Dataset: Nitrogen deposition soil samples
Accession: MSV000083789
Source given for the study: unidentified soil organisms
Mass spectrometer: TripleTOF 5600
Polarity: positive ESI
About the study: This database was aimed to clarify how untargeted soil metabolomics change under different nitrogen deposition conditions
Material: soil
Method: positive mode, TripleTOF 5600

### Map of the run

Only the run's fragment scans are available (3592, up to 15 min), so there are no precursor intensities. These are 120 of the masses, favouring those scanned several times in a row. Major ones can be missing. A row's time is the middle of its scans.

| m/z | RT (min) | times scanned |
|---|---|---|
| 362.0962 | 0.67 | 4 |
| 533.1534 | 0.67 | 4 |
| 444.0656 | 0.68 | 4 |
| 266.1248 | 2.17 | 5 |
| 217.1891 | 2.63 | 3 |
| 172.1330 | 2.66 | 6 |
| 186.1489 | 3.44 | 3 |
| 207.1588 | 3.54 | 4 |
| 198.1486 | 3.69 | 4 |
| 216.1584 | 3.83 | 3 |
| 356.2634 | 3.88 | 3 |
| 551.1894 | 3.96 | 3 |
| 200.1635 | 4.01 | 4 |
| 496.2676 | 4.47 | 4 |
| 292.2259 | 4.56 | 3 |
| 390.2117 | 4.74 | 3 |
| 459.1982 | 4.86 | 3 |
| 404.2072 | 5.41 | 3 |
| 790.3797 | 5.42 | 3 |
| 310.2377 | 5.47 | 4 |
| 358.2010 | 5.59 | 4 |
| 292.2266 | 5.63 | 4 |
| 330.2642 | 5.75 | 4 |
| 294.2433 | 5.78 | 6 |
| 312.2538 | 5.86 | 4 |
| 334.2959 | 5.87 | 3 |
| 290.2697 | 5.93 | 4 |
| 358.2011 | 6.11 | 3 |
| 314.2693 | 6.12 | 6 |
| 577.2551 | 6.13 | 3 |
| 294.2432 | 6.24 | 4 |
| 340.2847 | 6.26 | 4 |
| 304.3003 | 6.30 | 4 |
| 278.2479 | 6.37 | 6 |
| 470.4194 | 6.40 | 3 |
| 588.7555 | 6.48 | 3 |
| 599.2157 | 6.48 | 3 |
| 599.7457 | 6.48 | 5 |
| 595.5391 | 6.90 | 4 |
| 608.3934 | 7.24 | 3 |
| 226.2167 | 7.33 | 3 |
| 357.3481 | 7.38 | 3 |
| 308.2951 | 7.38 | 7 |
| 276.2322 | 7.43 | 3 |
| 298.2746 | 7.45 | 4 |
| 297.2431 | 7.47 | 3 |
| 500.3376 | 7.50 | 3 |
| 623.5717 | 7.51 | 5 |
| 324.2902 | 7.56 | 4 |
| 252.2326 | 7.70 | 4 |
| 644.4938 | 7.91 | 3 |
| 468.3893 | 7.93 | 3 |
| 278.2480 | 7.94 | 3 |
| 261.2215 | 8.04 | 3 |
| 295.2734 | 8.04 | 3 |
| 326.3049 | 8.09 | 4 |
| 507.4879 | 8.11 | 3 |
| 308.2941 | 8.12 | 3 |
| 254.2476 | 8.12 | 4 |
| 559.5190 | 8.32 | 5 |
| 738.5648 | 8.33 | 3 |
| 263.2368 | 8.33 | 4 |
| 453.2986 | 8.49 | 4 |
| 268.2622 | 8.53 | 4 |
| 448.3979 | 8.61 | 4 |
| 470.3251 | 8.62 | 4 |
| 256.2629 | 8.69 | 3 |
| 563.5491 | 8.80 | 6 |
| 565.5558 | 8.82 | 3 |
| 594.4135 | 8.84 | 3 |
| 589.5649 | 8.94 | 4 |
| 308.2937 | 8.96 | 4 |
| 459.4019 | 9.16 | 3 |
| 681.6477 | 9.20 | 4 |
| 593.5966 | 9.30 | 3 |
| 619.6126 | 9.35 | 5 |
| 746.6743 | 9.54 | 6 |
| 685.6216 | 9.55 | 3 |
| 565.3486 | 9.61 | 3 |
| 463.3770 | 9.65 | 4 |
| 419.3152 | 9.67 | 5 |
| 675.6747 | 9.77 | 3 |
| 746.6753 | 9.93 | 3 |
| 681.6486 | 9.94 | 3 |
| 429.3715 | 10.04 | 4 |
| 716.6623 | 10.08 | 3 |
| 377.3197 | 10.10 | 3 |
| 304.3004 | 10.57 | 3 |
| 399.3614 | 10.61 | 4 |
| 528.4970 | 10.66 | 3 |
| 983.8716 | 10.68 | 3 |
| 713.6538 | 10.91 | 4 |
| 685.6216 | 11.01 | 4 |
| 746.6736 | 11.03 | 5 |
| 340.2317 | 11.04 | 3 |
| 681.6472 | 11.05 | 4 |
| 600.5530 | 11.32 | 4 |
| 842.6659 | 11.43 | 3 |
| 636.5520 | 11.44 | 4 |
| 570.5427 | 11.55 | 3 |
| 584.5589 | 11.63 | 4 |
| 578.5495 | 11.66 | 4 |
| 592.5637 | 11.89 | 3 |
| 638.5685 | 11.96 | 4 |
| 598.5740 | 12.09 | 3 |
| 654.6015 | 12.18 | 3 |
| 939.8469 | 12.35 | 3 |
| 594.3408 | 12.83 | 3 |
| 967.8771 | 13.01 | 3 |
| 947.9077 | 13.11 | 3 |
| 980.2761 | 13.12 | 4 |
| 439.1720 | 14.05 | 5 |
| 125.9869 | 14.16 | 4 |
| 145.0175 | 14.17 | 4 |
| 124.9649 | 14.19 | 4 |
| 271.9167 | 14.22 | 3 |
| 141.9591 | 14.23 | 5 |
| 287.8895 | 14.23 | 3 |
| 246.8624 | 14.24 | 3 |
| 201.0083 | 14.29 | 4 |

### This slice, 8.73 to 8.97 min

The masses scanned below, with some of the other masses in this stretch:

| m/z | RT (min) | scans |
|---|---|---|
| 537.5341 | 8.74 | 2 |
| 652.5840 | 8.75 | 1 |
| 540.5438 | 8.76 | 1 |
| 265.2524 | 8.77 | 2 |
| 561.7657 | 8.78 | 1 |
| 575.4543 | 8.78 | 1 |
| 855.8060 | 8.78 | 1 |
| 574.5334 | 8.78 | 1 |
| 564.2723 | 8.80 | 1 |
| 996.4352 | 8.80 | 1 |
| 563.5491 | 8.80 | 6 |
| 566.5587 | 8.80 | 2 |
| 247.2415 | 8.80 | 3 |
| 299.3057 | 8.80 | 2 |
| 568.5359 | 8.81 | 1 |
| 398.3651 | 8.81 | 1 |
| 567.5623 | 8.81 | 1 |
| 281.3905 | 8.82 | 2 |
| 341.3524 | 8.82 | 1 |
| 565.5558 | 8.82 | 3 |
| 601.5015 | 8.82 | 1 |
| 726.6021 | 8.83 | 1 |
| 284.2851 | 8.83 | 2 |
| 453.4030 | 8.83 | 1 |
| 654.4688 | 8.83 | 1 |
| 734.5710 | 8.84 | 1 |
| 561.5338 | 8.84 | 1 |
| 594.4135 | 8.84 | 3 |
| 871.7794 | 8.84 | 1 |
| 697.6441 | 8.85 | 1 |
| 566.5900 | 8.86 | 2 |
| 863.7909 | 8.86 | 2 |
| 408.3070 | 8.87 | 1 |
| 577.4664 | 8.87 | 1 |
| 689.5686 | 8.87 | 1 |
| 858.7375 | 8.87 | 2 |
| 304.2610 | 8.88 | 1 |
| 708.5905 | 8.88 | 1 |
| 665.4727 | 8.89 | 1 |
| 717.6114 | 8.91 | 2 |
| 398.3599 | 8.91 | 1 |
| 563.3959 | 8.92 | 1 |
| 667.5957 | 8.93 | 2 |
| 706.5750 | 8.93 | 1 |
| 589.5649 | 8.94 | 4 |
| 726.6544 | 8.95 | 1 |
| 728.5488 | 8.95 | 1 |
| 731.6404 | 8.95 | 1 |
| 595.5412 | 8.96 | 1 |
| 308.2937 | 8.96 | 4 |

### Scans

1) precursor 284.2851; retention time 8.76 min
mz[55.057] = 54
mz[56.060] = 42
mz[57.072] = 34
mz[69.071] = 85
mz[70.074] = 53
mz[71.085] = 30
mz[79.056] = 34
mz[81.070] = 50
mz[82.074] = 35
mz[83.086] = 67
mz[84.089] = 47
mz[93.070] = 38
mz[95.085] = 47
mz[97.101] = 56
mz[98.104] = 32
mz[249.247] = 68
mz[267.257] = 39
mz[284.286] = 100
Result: Precursor loses NH3 to 267.257, H2O + NH3 to 249.247. Low-mass fragments fit 83.086 C6H11+, 81.070 C6H9+, 71.085 C5H11+, 69.071 C5H9+.

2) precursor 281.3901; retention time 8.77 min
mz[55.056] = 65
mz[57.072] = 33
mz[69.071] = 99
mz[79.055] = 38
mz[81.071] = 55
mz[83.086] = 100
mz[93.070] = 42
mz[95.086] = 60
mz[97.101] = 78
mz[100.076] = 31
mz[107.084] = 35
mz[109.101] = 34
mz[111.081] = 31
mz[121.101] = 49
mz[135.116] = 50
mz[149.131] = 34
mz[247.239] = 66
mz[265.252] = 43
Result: Low-mass fragments fit 81.071 C6H9+, 79.055 C6H7+, 69.071 C5H9+, 55.056 C4H7+.

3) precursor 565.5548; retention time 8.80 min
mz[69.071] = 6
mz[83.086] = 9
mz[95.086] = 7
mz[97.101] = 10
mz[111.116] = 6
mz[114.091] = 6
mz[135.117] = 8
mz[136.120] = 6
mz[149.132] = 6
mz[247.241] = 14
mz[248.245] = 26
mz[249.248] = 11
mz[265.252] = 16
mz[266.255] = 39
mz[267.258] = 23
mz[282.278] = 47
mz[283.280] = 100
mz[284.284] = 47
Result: Possibly a dimer of the ion at 283.280. Low-mass fragments fit 111.116 C8H15+, 97.101 C7H13+, 95.086 C7H11+, 83.086 C6H11+, 69.071 C5H9+.

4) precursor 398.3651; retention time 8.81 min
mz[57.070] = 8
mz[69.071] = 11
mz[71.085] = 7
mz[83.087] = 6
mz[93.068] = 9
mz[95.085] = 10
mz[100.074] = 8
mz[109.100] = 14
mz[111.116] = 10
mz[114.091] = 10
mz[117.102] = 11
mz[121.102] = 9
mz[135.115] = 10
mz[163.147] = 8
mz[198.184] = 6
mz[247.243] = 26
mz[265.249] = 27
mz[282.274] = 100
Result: Low-mass fragments fit 121.102 C9H13+, 117.102 C5H13N2O+, 111.116 C8H15+, 83.087 C6H11+, 71.085 C5H11+, 69.071 C5H9+, 57.070 C4H9+.

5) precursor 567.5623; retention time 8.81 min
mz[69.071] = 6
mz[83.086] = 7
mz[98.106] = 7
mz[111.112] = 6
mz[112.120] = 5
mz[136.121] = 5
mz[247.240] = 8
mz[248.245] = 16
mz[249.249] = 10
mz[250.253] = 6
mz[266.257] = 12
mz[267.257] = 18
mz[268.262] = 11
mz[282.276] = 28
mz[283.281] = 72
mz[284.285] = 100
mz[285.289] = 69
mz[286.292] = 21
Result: Possibly a dimer of the ion at 284.285. Low-mass fragments fit 83.086 C6H11+, 69.071 C5H9+.

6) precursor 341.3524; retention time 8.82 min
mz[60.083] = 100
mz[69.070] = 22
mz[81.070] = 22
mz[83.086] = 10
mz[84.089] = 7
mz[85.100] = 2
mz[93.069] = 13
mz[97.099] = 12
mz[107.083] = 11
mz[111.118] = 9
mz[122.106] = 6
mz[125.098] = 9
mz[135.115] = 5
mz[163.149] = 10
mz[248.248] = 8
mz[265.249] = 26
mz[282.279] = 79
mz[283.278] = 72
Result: Composition C21H45N2O+; not identified further. This scan alone may not settle the call. Much of the strong signal is not assigned to this ion.

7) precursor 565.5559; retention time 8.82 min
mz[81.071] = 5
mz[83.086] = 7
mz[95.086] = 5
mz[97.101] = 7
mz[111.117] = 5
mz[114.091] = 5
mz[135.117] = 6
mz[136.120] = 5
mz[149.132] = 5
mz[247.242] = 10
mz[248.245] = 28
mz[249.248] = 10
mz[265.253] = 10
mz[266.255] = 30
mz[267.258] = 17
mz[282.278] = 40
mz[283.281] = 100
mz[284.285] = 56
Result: Tentative composition C36H71N2O2+. What was isolated is the M+2 isotope of that ion.

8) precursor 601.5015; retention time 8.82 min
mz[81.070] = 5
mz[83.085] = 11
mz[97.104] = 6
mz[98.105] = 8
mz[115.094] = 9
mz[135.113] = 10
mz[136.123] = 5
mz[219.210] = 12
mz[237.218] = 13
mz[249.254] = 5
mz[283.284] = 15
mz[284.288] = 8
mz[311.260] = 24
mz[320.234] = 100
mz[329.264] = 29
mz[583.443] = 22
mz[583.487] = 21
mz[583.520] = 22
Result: Tentative composition C35H69O7+.
Peaks:
- m/z 81.070 C6H9+
- m/z 83.085 C6H11+
- m/z 219.210 C16H27+
- m/z 311.260 C19H35O3+

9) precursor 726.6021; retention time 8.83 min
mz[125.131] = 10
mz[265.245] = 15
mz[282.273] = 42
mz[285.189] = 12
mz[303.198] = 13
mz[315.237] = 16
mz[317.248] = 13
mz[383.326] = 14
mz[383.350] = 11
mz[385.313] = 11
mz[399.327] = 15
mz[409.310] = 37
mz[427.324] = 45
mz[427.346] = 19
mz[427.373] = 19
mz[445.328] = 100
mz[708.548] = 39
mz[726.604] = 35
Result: Tentative composition C46H80NO5+.
Peaks:
- m/z 125.131 C9H17+
- m/z 317.248 C21H33O2+
- m/z 383.350 C24H47O3+
- m/z 385.313 C26H41O2+
- m/z 399.327 C27H43O2+
- m/z 409.310 C28H41O2+
- m/z 427.324 C28H43O3+
- m/z 445.328 C28H45O4+
- m/z 726.604 precursor

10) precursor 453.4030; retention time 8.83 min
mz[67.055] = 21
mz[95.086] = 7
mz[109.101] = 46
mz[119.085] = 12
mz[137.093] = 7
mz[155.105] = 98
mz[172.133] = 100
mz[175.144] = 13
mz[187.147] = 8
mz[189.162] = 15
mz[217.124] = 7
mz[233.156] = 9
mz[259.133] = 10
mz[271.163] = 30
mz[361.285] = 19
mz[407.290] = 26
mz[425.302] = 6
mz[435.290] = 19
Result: Tentative formulas, best first: C27H53N2O3+, score 0.37. Low-mass fragments fit 109.101 C8H13+, 95.086 C7H11+, 67.055 C5H7+.

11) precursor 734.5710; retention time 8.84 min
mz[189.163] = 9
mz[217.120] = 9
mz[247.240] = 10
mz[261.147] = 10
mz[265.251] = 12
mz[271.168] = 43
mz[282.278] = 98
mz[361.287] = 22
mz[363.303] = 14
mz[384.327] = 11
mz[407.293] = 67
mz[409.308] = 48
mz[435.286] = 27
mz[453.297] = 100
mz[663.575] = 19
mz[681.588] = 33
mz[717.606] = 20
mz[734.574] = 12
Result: Tentative formulas, best first: C47H76NO5+, score 0.13.

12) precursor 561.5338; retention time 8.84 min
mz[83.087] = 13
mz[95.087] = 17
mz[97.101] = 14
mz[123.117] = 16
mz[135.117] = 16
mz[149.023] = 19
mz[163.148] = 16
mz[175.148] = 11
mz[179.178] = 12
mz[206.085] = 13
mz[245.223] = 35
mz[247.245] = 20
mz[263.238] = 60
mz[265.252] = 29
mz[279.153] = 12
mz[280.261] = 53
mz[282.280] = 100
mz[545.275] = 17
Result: Tentative formulas, best first: C36H69N2O2+, score 0.38. Low-mass fragments fit 135.117 C10H15+, 123.117 C9H15+, 97.101 C7H13+, 83.087 C6H11+.

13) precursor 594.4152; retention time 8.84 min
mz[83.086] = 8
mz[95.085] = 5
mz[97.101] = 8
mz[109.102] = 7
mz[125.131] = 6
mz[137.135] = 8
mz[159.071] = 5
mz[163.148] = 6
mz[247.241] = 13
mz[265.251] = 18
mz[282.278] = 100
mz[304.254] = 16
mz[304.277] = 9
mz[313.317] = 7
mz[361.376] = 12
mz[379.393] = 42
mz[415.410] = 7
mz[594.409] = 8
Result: Low-mass fragments fit 109.102 C8H13+, 97.101 C7H13+, 95.085 C7H11+, 83.086 C6H11+.

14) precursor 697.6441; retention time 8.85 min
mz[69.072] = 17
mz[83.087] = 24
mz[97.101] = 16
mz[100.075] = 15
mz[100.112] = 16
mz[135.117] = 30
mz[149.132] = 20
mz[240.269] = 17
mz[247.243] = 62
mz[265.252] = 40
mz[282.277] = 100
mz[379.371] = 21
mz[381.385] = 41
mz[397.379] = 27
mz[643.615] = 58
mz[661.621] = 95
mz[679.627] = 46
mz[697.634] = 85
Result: Tentative composition C42H85N2O5+.
Peaks:
- m/z 83.087 C6H11+
- m/z 97.101 C7H13+
- m/z 100.075 C5H10NO+
- m/z 100.112 C6H14N+
- m/z 135.117 C10H15+
- m/z 149.132 C11H17+
- m/z 240.269 C16H34N+
- m/z 247.243 C18H31+
- m/z 265.252 C18H33O+
- m/z 282.277 C18H36NO+
- m/z 379.371 C24H47N2O+
- m/z 381.385 C24H49N2O+
- m/z 397.379 C24H49N2O2+
- m/z 643.615 C42H79N2O2+ (loss of 3 H2O)
- m/z 661.621 C42H81N2O3+ (loss of 2 H2O)

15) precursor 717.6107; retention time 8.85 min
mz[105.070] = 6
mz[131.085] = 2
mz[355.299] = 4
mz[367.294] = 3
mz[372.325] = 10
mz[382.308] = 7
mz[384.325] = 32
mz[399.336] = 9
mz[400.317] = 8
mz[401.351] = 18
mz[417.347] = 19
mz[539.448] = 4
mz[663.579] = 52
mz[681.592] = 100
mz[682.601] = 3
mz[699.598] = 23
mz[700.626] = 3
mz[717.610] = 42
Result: C44H81N2O5+; most likely C44H80N2O5 as [M+H]+. No structure assigned.
Peaks:
- m/z 105.070 C8H9+
- m/z 372.325 C25H42NO+
- m/z 382.308 C26H40NO+
- m/z 384.325 C26H42NO+
- m/z 399.336 C26H43N2O+
- m/z 401.351 C26H45N2O+
- m/z 417.347 C26H45N2O2+
- m/z 663.579 C44H75N2O2+ (loss of 3 H2O)
- m/z 681.592 C44H77N2O3+ (loss of 2 H2O)
- m/z 699.598 C44H79N2O4+ (loss of H2O)
- m/z 717.610 precursor

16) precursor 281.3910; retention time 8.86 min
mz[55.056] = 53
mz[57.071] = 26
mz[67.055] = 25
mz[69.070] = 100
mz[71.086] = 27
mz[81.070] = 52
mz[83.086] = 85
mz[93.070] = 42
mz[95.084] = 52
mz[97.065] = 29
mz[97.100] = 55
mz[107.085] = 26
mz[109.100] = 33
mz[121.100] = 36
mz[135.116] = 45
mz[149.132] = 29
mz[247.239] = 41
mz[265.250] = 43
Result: Low-mass fragments fit 81.070 C6H9+, 71.086 C5H11+, 69.070 C5H9+, 67.055 C5H7+, 57.071 C4H9+.

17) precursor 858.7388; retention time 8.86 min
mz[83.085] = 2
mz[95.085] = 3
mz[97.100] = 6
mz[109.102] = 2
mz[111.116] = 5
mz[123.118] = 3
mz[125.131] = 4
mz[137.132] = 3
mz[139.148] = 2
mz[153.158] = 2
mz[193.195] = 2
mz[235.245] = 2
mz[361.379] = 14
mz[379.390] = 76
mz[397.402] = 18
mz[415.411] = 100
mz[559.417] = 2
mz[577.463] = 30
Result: Low-mass fragments fit 111.116 C8H15+, 97.100 C7H13+.

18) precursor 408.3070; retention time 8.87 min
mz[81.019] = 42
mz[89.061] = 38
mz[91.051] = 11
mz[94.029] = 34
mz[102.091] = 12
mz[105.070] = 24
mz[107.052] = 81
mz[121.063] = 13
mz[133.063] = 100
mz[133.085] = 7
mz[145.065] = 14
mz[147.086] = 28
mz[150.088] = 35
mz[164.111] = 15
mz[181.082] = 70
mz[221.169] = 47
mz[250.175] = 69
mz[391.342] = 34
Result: C22H43NNaO4+; most likely C22H43NO4 as [M+Na]+. No structure assigned. Another ion of the same compound would help confirm this.
Peaks:
- m/z 94.029 C5H4NO+
- m/z 102.091 C5H12NO+
- m/z 105.070 C8H9+
- m/z 133.063 C7H10NaO+
- m/z 145.065 C10H9O+
- m/z 150.088 C7H13NNaO+
- m/z 181.082 C8H14NaO3+

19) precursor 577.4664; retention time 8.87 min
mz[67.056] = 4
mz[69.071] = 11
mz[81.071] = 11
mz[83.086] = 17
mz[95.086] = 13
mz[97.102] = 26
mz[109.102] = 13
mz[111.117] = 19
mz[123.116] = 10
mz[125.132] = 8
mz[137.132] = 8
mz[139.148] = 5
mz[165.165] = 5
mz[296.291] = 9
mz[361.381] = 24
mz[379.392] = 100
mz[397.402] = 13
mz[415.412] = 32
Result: [M+H]+ of C32H64O8; probably CC(O)CCCCCCCCCCCCCCCCCCCCCC(O)CCOC1OC(CO)C(O)C(O)C1O or a near isomer. Likely class: Fatty Acyls.
Candidates for C32H64O8 [M+H]+, with the chance of each:
- CC(O)CCCCCCCCCCCCCCCCCCCCCC(O)CCOC1OC(CO)C(O)C(O)C1O: 0.42
- something else: 0.58
Peaks:
- m/z 69.071 C5H9+
- m/z 81.071 C6H9+
- m/z 83.086 C6H11+
- m/z 95.086 C7H11+
- m/z 97.102 C7H13+
- m/z 109.102 C8H13+
- m/z 111.117 C8H15+
- m/z 123.116 C9H15+
- m/z 125.132 C9H17+
- m/z 137.132 C10H17+
- m/z 139.148 C10H19+
- m/z 165.165 C12H21+
- m/z 379.392 C26H51O+
- m/z 397.402 C26H53O2+
- m/z 415.412 C26H55O3+

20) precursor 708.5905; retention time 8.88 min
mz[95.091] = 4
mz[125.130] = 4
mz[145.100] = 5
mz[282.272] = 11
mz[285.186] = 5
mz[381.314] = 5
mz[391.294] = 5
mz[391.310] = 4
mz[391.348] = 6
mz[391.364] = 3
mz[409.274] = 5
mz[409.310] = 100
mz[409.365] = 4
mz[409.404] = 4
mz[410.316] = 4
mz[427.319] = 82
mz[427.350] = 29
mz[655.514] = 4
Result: Tentative composition C46H78NO4+.
Peaks:
- m/z 145.100 C11H13+
- m/z 285.186 C19H25O2+
- m/z 381.314 C27H41O+
- m/z 409.274 C27H37O3+
- m/z 409.310 C28H41O2+
- m/z 409.365 C26H49O3+
- m/z 409.404 C27H53O2+
- m/z 427.319 C28H43O3+

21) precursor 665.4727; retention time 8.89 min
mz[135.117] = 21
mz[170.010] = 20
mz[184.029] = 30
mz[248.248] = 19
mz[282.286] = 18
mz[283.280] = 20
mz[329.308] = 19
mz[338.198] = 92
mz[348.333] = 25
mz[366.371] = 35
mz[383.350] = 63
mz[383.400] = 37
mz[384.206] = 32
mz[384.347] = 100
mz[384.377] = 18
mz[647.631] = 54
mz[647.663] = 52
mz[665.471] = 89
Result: Low-mass fragments fit 135.117 C10H15+.

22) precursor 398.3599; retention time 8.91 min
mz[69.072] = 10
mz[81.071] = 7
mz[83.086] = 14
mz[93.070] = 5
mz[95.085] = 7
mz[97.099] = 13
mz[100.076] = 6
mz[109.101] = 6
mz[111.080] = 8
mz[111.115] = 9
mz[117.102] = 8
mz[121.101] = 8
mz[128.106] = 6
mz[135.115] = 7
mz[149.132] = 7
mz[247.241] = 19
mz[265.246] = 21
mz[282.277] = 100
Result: Tentative formulas, best first: C24H48NO3+, score 0.69. If right, neutral C24H47NO3, [M+H]+. Assuming C24H48NO3+: fragments: 282.277 C18H36NO+, 149.132 C11H17+, 128.106 C7H14NO+, 121.101 C9H13+, 111.080 C7H11O+, 109.101 C8H13+, 100.076 C5H10NO+, 95.085 C7H11+, 93.070 C7H9+, 83.086 C6H11+, 81.071 C6H9+.

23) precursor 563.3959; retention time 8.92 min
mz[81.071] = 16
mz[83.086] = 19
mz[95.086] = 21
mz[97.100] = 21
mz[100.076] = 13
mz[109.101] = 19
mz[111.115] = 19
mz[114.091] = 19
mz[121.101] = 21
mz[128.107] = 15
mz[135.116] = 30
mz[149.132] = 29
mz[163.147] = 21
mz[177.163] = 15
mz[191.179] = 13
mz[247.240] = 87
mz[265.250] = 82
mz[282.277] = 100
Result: Low-mass fragments fit 97.100 C7H13+, 95.086 C7H11+, 83.086 C6H11+, 81.071 C6H9+.

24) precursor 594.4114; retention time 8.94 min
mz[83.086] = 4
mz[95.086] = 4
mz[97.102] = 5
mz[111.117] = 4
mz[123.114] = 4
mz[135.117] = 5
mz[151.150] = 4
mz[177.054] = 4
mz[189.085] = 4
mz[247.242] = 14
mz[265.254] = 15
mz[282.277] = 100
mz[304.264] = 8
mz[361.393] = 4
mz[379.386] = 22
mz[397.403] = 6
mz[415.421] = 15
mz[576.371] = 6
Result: Tentative formulas, best first: C32H56N3O7+, score 0.13.

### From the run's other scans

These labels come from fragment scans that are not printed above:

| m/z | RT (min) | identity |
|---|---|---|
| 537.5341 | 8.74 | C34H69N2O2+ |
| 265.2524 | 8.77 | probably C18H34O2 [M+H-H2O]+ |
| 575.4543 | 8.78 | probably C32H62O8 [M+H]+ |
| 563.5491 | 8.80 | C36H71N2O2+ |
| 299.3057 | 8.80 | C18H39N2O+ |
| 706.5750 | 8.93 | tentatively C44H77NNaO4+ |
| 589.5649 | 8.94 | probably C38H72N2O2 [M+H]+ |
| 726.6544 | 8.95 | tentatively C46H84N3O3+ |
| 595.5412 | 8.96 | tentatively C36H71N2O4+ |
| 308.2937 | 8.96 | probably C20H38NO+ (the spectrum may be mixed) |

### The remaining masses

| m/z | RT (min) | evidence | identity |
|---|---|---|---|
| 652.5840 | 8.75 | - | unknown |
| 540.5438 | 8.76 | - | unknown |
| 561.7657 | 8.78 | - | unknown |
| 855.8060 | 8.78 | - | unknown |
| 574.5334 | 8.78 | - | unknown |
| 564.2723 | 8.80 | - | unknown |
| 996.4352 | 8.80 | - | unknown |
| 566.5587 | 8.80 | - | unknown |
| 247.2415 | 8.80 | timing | probably [M+H-2H2O]+ of the molecule that gives 265.2524 (C18H34O2) |
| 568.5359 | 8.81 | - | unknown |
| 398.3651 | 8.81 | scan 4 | unknown |
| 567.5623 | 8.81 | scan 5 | unknown |
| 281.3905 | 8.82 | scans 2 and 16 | unknown |
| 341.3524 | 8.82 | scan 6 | probably C21H45N2O+ (the spectrum may be mixed) |
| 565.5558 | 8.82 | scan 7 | perhaps an isotope peak of C36H71N2O2+ |
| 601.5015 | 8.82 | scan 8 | tentatively C35H69O7+ |
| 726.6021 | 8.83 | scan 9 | tentatively C46H80NO5+ |
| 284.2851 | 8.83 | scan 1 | unknown |
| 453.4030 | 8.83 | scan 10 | unknown |
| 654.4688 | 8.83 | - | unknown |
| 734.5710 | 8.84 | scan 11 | unknown |
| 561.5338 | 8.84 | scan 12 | unknown |
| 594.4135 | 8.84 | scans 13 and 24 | unknown |
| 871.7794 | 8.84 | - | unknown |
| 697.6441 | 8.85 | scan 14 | tentatively C42H85N2O5+ |
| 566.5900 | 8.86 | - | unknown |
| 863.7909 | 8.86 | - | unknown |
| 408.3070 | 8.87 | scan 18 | probably C22H43NO4 [M+Na]+ |
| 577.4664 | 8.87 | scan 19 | likely CC(O)CCCCCCCCCCCCCCCCCCCCCC(O)CCOC1OC(CO)C(O)C(O)C1O or an isomer, C32H64O8 [M+H]+ |
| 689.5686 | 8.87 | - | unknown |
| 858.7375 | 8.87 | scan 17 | unknown |
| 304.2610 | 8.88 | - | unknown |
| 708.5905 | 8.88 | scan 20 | tentatively C46H78NO4+ |
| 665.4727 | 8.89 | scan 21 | unknown |
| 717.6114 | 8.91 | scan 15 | probably C44H80N2O5 [M+H]+ |
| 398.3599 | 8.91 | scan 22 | unknown |
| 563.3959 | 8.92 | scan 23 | unknown |
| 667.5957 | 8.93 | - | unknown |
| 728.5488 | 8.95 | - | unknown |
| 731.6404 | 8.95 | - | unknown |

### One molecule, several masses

- At 8.77 min, 2 masses probably come from one molecule, C18H34O2: 265.2524 [M+H-H2O]+ and 247.2415 [M+H-2H2O]+.